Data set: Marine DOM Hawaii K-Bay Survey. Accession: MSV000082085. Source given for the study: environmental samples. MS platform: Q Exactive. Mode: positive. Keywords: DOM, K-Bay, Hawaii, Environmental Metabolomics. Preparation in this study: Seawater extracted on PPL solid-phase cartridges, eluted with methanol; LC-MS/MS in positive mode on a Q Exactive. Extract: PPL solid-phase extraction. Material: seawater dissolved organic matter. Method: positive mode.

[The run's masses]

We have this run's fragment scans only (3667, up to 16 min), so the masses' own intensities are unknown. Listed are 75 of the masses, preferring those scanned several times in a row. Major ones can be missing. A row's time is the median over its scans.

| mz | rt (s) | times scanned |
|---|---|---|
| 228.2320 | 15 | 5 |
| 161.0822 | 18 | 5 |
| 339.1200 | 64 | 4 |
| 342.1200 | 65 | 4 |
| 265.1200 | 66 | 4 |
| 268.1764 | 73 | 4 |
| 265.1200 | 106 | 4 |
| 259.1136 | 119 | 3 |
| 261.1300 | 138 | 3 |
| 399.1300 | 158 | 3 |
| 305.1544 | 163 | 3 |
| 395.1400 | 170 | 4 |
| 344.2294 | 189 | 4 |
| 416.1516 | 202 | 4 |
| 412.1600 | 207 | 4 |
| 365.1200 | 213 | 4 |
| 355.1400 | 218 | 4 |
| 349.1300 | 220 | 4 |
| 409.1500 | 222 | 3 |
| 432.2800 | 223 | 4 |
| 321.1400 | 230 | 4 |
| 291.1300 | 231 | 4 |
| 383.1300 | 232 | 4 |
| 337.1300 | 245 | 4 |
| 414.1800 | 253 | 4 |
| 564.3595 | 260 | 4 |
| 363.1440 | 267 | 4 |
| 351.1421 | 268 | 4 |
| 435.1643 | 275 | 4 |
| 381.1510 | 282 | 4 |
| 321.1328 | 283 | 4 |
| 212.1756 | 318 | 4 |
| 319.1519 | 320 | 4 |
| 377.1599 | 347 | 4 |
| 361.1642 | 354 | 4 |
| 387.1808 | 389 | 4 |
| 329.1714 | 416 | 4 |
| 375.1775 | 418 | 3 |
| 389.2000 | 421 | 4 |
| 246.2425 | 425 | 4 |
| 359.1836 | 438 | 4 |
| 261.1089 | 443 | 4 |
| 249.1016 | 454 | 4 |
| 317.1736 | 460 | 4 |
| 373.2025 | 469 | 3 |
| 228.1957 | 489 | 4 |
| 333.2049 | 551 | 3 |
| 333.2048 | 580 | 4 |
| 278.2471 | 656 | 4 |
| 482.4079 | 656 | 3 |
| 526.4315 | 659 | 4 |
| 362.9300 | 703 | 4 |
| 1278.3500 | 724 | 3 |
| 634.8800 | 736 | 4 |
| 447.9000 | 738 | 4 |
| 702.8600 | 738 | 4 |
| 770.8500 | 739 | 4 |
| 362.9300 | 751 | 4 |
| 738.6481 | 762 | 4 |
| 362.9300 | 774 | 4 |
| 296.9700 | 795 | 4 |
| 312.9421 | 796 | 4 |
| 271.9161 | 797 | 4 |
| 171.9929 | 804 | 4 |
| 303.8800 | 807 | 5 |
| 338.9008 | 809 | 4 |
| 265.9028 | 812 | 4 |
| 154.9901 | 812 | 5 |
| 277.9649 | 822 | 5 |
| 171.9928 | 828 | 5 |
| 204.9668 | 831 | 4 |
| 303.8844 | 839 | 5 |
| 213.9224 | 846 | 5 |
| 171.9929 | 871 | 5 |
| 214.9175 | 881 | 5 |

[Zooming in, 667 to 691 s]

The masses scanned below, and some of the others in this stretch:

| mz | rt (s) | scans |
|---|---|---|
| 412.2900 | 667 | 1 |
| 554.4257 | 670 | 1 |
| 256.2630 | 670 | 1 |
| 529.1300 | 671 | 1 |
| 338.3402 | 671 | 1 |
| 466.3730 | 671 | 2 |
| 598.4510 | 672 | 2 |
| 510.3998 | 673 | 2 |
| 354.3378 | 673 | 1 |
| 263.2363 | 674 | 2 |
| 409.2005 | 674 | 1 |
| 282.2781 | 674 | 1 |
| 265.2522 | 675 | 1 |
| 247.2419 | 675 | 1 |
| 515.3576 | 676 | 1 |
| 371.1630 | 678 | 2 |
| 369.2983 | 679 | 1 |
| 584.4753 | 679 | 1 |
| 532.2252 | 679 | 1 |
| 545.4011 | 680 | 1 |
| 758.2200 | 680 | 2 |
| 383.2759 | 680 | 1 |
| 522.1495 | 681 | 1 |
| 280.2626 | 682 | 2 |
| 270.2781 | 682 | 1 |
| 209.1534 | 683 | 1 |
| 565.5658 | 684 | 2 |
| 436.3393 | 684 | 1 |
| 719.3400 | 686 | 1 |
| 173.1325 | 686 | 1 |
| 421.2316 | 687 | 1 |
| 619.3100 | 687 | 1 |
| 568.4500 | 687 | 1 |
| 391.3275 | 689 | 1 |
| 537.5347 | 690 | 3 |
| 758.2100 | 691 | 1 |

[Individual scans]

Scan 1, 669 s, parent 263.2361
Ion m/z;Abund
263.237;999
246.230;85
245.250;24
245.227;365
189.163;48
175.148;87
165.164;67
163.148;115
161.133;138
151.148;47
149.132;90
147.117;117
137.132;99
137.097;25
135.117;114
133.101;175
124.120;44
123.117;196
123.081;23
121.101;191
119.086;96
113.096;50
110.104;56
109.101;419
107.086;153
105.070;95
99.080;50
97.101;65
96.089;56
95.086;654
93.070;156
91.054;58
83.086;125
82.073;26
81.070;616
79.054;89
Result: C18H32O2, seen as [M+H-H2O]+: FA 18:2. Double-bond position and branching are not determined.
Fragment ions: 79.054: C6H7+; 81.070: C6H9+; 83.086: C6H11+; 91.054: C7H7+; 93.070: C7H9+; 95.086: C7H11+; 97.101: C7H13+; 99.080: C6H11O+; 105.070: C8H9+; 107.086: C8H11+; 109.101: C8H13+; 113.096: C7H13O+; 119.086: C9H11+; 121.101: C9H13+; 123.081: C8H11O+; 123.117: C9H15+; 133.101: C10H13+; 135.117: C10H15+; 137.097: C9H13O+; 137.132: C10H17+; 147.117: C11H15+; 149.132: C11H17+; 151.148: C11H19+; 161.133: C12H17+; 163.148: C12H19+; 165.164: C12H21+; 175.148: C13H19+; 189.163: C14H21+; 245.227: C18H29+; 263.237: precursor

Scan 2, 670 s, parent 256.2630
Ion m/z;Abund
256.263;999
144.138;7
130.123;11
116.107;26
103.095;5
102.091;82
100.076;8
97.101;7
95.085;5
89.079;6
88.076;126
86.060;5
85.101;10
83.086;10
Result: Formula C16H33NO, ion [M+H]+. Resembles Palmitamide (CCCCCCCCCCCCCCCC(N)=O) but not peak for peak; possibly an isomer. In shorthand, FA 16:0 amide. Chain isomers are possible. Class: Fatty Acyls.
Fragment ions: 83.086: C6H11+; 85.101: C6H13+; 86.060: C4H8NO+; 88.076: C4H10NO+; 97.101: C7H13+; 100.076: C5H10NO+; 102.091: C5H12NO+; 116.107: C6H14NO+; 130.123: C7H16NO+; 144.138: C8H18NO+; 256.263: precursor

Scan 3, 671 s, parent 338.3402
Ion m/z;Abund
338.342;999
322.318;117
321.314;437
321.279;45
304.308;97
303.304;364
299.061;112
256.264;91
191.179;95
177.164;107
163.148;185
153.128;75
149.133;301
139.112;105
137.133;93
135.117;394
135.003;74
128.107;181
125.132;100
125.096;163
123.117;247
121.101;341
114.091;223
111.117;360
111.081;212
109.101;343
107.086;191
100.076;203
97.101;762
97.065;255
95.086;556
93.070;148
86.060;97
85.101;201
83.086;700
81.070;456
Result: [M+H]+ of FA 22:1 amide, C22H43NO; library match, given at the level the spectrum supports. Compound class: fatty acid amide.
Fragment ions: 81.070: C6H9+; 83.086: C6H11+; 85.101: C6H13+; 86.060: C4H8NO+; 93.070: C7H9+; 95.086: C7H11+; 97.065: C6H9O+; 97.101: C7H13+; 100.076: C5H10NO+; 107.086: C8H11+; 109.101: C8H13+; 111.081: C7H11O+; 111.117: C8H15+; 114.091: C6H12NO+; 121.101: C9H13+; 123.117: C9H15+; 125.096: C8H13O+; 125.132: C9H17+; 128.107: C7H14NO+; 135.117: C10H15+; 137.133: C10H17+; 139.112: C9H15O+; 149.133: C11H17+; 153.128: C10H17O+; 163.148: C12H19+; 177.164: C13H21+; 303.304: C22H39+; 321.314: C22H41O+; 338.342: precursor

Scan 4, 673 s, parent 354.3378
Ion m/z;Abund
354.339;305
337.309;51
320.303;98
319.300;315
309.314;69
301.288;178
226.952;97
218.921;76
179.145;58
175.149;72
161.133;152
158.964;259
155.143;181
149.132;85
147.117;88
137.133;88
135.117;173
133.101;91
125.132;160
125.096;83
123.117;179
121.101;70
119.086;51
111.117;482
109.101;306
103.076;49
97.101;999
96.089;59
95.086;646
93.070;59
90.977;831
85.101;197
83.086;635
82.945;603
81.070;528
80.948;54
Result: By mass alone: 155.143 C10H19O+, 149.132 C11H17+, 147.117 C11H15+, 137.133 C10H17+, 135.117 C10H15+, 133.101 C10H13+, 125.132 C9H17+, 123.117 C9H15+, 121.101 C9H13+, 119.086 C9H11+, 111.117 C8H15+, 109.101 C8H13+, 97.101 C7H13+, 95.086 C7H11+, 93.070 C7H9+, 85.101 C6H13+, 83.086 C6H11+, 81.070 C6H9+.

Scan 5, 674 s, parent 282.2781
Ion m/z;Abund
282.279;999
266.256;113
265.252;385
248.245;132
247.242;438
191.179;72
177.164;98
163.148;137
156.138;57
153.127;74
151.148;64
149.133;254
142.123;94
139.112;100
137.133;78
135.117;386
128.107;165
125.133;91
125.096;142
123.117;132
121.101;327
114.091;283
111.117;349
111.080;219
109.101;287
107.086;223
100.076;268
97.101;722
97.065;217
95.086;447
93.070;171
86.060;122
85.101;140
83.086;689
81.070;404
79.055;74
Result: FA 18:1 amide, C18H35NO, [M+H]+ (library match). (fatty acid amide).
Fragment ions: 79.055: C6H7+; 81.070: C6H9+; 83.086: C6H11+; 85.101: C6H13+; 86.060: C4H8NO+; 93.070: C7H9+; 95.086: C7H11+; 97.101: C7H13+; 100.076: C5H10NO+; 107.086: C8H11+; 109.101: C8H13+; 111.117: C8H15+; 114.091: C6H12NO+; 121.101: C9H13+; 123.117: C9H15+; 125.096: C8H13O+; 128.107: C7H14NO+; 135.117: C10H15+; 137.133: C10H17+; 139.112: C9H15O+; 142.123: C8H16NO+; 149.133: C11H17+; 151.148: C11H19+; 153.127: C10H17O+; 156.138: C9H18NO+; 247.242: C18H31+; 265.252: C18H33O+; 282.279: precursor

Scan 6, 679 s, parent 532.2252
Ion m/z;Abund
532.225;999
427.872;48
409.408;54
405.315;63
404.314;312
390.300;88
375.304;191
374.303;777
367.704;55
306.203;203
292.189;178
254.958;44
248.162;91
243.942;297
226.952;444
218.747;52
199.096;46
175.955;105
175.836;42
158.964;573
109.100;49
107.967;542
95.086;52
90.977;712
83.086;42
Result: By mass alone: 109.100 C8H13+, 95.086 C7H11+, 83.086 C6H11+.

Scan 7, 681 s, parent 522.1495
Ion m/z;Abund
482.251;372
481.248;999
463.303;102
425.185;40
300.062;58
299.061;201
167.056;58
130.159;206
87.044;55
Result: Reads as siloxane background ion. Confidence 0.95.

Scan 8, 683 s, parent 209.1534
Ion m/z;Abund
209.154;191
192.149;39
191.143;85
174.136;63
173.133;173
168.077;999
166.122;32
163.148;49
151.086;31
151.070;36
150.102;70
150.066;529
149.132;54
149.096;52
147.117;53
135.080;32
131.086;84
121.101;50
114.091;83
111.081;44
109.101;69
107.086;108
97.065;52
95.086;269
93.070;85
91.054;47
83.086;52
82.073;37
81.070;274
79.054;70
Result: By mass alone: 150.102 C8H12N3+, 149.132 C11H17+, 147.117 C11H15+, 121.101 C9H13+, 109.101 C8H13+, 107.086 C8H11+, 97.065 C6H9O+, 95.086 C7H11+, 93.070 C7H9+, 83.086 C6H11+, 81.070 C6H9+, 79.054 C6H7+.

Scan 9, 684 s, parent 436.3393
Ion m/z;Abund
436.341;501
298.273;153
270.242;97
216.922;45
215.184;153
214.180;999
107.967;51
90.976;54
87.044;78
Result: By mass alone: 87.044 C4H7O2+.

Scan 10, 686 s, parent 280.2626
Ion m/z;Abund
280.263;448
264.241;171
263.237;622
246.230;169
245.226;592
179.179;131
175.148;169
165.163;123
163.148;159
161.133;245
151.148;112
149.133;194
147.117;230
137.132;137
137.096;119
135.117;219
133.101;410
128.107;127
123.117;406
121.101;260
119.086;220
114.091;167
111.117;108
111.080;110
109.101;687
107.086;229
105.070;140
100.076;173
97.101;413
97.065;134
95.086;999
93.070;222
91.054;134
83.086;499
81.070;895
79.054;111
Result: By mass alone: 165.163 C12H21+, 163.148 C12H19+, 151.148 C11H19+, 149.133 C11H17+, 137.132 C10H17+, 135.117 C10H15+, 123.117 C9H15+, 121.101 C9H13+, 111.117 C8H15+, 109.101 C8H13+, 107.086 C8H11+, 97.101 C7H13+, 97.065 C6H9O+, 95.086 C7H11+, 93.070 C7H9+, 83.086 C6H11+, 81.070 C6H9+, 79.054 C6H7+.

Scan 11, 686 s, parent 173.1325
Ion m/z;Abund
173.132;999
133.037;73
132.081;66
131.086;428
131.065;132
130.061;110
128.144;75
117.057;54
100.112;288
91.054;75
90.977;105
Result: By mass alone: 131.086 C10H11+, 91.054 C7H7+. Possible markers: 91.054 (benzyl or tropylium).

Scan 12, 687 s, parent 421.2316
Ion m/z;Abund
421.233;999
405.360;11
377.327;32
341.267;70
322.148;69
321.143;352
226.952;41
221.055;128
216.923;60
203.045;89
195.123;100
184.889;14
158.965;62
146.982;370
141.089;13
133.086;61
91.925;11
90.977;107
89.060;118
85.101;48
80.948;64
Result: Tentative: Tri(butoxyethyl)phosphate (C18H39O7P, [M+Na]+), CCCCOCCOP(=O)(OCCOCCCC)OCCOCCCC, or a close isomer.
Fragment ions: 141.089: C6H14NaO2+; 146.982: C2H5NaO4P+; 203.045: C6H13NaO4P+; 221.055: C6H15NaO5P+; 321.143: C12H27NaO6P+; 421.233: precursor

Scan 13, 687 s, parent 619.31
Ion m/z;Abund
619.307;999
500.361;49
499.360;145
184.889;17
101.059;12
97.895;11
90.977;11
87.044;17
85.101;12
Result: By mass alone: 87.044 C4H7O2+, 85.101 C6H13+.

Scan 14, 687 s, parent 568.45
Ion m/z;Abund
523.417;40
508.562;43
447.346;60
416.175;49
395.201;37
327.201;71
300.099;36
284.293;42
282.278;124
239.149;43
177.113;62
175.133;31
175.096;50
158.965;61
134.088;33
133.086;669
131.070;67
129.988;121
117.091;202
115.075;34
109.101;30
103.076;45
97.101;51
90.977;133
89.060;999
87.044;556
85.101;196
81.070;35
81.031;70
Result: By mass alone: 97.101 C7H13+, 89.060 C4H9O2+, 87.044 C4H7O2+, 85.101 C6H13+. Possible markers: 89.060 (polyethylene glycol unit).

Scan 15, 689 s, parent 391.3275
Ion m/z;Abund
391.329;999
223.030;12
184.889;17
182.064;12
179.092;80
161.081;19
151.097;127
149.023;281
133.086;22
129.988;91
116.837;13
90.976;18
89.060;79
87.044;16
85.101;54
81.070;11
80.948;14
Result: By mass alone: 133.086 C6H13O3+, 89.060 C4H9O2+, 87.044 C4H7O2+, 85.101 C6H13+. Possible markers: 89.060 (polyethylene glycol unit).

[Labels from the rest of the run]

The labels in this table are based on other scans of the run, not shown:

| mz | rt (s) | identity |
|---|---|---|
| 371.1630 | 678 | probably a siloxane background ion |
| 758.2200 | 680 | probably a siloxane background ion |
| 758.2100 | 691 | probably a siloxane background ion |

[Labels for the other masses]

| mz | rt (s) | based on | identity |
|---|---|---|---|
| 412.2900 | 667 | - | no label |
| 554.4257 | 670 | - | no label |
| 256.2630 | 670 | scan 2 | tentatively Palmitamide or an isomer, C16H33NO [M+H]+, usually a lab contaminant |
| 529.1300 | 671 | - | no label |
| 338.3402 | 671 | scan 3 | putatively FA 22:1 amide, C22H43NO [M+H]+, usually a lab contaminant |
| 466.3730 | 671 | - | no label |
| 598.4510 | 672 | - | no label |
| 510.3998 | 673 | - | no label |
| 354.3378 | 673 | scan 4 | no label |
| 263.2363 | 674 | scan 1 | putatively FA 18:2, C18H32O2 [M+H-H2O]+ |
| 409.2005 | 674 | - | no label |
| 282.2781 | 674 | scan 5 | putatively FA 18:1 amide, C18H35NO [M+H]+, usually a lab contaminant |
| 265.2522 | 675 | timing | probably [M+H-NH3]+ of the molecule that gives 282.2781 (putatively FA 18:1 amide), usually a lab contaminant |
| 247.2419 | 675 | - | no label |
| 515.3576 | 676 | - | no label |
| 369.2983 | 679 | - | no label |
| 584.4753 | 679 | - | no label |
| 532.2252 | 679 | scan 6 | no label |
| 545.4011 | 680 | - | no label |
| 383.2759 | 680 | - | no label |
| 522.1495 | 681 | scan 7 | probably a siloxane background ion |
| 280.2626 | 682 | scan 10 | no label |
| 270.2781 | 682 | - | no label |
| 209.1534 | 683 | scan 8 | no label |
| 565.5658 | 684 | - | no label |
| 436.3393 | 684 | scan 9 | no label |
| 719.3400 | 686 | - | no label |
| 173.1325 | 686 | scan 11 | no label |
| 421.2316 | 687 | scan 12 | tentatively Tri(butoxyethyl)phosphate or an isomer, C18H39O7P [M+Na]+, usually a lab contaminant |
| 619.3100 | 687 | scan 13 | no label |
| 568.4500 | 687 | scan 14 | no label |
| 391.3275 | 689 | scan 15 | no label |
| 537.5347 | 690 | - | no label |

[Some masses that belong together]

- At 674 s, 2 masses probably come from one molecule, putatively FA 18:1 amide (C18H35NO), usually a lab contaminant: 282.2781 [M+H]+ and 265.2522 [M+H-NH3]+.